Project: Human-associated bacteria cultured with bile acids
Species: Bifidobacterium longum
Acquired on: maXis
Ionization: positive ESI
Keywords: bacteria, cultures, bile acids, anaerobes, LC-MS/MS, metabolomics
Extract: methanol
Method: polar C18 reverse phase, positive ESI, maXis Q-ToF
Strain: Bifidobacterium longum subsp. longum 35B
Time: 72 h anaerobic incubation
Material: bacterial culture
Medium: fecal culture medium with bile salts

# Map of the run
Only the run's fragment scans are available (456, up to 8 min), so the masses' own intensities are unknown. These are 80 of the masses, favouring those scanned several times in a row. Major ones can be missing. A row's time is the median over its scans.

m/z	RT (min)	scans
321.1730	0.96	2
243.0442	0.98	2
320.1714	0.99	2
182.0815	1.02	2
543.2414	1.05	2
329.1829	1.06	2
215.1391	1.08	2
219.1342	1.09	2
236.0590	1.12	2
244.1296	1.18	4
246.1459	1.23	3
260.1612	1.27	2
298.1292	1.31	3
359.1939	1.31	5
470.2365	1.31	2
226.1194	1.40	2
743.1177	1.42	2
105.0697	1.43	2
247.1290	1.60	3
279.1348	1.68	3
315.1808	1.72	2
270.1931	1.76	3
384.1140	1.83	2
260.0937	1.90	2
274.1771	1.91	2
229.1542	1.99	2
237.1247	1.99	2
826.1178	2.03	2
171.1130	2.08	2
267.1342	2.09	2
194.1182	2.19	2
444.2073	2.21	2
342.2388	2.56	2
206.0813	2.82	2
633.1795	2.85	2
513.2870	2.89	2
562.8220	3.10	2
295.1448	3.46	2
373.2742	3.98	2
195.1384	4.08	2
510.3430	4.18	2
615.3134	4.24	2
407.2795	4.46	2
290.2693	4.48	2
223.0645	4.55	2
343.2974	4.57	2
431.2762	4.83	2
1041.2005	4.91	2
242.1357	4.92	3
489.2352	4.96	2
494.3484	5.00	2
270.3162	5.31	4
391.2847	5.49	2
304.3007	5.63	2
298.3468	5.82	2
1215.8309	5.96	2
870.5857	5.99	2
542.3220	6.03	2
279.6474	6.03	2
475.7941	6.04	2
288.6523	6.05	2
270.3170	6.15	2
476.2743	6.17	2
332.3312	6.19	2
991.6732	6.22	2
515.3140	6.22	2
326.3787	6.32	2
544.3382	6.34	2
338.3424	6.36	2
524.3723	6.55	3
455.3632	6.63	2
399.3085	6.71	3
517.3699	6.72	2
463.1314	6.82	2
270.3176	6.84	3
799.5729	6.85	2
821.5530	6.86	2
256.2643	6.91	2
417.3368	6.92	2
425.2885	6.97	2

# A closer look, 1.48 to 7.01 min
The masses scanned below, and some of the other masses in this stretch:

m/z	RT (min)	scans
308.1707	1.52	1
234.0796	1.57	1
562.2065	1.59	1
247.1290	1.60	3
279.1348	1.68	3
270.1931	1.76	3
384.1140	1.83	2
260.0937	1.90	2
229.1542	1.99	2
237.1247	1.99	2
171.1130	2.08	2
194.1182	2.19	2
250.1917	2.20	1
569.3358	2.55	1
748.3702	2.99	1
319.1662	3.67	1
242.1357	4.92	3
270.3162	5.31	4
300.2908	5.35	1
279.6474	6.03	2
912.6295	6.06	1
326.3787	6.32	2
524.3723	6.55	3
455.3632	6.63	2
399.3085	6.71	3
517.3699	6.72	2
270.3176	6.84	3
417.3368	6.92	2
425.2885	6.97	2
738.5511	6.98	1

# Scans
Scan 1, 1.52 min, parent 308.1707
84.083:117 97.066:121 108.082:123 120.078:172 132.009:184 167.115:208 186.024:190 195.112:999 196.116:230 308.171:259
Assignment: Ion formula probably C13H26NO7+. This spectrum alone may not be enough to confirm it.

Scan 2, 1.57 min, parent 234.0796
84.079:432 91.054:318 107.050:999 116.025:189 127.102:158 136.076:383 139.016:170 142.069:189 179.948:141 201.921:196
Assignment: By mass alone: 91.054 C7H7+. Often a marker: 91.054 (benzyl or tropylium); isomers are possible.

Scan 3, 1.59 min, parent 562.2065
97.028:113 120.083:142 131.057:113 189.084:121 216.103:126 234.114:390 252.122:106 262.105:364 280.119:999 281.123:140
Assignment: No confident match or formula.

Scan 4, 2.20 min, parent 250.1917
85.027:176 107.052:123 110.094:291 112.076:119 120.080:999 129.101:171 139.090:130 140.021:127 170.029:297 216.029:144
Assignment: By mass alone: 120.080 C8H10N+, 112.076 C6H10NO+. Often a marker: 120.080 (phenylalanine immonium); isomers are possible.

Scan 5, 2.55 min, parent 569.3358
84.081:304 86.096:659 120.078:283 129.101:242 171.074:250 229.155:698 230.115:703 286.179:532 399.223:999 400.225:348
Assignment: By mass alone: 86.096 C5H12N+, 84.081 C5H10N+. Often a marker: 86.096 (leucine or isoleucine immonium), 84.081 (lysine or pipecolate immonium); isomers are possible.

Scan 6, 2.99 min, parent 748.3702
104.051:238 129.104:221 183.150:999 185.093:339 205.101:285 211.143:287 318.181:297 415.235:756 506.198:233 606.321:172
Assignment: Ion formula probably C35H54N7O9S+. Confidence 0.56.
Ranked candidates for C35H53N7O9S [M+H]+: CSCCC(NC(=O)C(NC(=O)C(N)C(C)O)C(C)O)C(=O)N1CCCC1C(=O)NC(CC(C)C)C(=O)NC(Cc1c[nH]c2ccccc12)C(=O)O, p=0.32; other, p=0.68
Assigned peaks: 183.150 = C10H19N2O+; 185.093 = C8H13N2O3+; 211.143 = C9H17N5O+•; 318.181 = C17H24N3O3+

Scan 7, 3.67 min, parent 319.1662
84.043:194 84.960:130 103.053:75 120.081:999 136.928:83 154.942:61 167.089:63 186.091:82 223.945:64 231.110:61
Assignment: By mass alone: 120.081 C8H10N+, 84.043 C4H6NO+. Often a marker: 120.081 (phenylalanine immonium), 84.043 (glutamate or glutamine fragment); isomers are possible.

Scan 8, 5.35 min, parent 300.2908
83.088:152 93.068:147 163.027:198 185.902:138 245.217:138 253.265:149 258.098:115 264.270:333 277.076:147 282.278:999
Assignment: Ion formula probably C18H38NO2+. Some main peaks are unassigned, so the spectrum may be mixed.

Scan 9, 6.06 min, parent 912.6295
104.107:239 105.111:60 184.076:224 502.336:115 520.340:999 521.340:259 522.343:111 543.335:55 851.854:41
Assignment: Ion formula probably C50H91NO11P+. This scan alone may not settle the call. Confidence 0.73.
Assigned peaks: 104.107 = C5H14NO+; 184.076 = C12H10NO+; 502.336 = C26H48NO8+; 520.340 = C26H51NO7P+; 521.340 = C30H50O5P+

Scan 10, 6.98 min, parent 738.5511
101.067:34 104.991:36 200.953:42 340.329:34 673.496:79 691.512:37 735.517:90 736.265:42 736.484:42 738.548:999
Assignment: Ion formula probably C40H77NNaO9+. This scan alone may not settle the call.

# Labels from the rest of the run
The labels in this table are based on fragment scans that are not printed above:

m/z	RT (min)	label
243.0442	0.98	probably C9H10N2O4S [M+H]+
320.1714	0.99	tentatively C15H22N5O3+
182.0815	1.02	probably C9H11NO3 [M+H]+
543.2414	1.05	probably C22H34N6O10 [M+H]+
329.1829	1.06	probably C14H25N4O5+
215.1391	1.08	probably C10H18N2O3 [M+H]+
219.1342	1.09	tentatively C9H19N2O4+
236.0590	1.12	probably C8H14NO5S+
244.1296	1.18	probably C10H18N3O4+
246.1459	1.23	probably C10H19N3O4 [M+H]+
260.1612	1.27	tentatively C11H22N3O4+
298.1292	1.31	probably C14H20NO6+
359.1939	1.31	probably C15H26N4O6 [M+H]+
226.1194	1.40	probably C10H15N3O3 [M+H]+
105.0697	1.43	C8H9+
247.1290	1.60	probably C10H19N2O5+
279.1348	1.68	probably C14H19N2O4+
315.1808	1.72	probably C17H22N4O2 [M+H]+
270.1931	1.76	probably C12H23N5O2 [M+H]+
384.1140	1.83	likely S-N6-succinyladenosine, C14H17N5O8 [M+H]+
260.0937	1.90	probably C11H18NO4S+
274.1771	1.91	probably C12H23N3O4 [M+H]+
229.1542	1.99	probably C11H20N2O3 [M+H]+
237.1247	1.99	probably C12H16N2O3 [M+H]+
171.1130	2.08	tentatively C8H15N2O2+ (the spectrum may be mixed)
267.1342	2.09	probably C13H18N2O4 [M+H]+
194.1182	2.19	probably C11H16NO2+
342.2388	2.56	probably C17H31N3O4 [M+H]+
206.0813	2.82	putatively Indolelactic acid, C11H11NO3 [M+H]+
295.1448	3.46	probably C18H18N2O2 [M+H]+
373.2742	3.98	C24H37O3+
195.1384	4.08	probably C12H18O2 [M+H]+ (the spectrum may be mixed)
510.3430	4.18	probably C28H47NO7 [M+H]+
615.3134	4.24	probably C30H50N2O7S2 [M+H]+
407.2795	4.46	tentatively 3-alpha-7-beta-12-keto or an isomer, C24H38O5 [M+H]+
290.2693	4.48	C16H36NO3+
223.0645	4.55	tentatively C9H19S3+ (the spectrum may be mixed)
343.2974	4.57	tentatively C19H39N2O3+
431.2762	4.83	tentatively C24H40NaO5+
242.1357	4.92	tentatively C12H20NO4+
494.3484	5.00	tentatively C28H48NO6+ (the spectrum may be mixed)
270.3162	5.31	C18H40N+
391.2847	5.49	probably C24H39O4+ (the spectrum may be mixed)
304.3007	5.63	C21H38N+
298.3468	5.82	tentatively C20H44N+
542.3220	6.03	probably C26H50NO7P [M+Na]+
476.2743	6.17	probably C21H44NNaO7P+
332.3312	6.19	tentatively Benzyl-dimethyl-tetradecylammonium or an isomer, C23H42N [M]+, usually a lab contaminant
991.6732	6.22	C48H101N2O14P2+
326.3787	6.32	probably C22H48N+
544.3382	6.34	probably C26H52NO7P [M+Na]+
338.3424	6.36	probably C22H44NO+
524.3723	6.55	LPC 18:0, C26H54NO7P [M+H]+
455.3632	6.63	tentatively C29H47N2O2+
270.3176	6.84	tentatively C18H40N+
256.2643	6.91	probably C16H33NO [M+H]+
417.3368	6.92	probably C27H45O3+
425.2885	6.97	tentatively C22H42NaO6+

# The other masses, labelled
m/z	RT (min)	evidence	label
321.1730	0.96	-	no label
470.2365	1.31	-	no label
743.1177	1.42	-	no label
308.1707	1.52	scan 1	tentatively C13H26NO7+
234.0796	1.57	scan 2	no label
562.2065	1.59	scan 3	no label
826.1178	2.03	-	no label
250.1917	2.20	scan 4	no label
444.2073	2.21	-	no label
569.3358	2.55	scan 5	no label
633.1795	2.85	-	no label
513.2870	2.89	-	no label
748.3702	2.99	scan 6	tentatively C35H54N7O9S+
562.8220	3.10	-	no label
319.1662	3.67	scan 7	no label
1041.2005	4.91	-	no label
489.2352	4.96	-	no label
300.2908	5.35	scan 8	tentatively C18H38NO2+ (the spectrum may be mixed)
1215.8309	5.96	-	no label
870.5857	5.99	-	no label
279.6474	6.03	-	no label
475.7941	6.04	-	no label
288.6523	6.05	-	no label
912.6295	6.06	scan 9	tentatively C50H91NO11P+
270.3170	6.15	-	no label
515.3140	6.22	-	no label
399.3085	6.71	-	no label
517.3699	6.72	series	probably a PEG-type polymer or detergent, in a series with steps of C2H4O
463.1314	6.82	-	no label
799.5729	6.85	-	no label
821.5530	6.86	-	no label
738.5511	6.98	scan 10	tentatively C40H77NNaO9+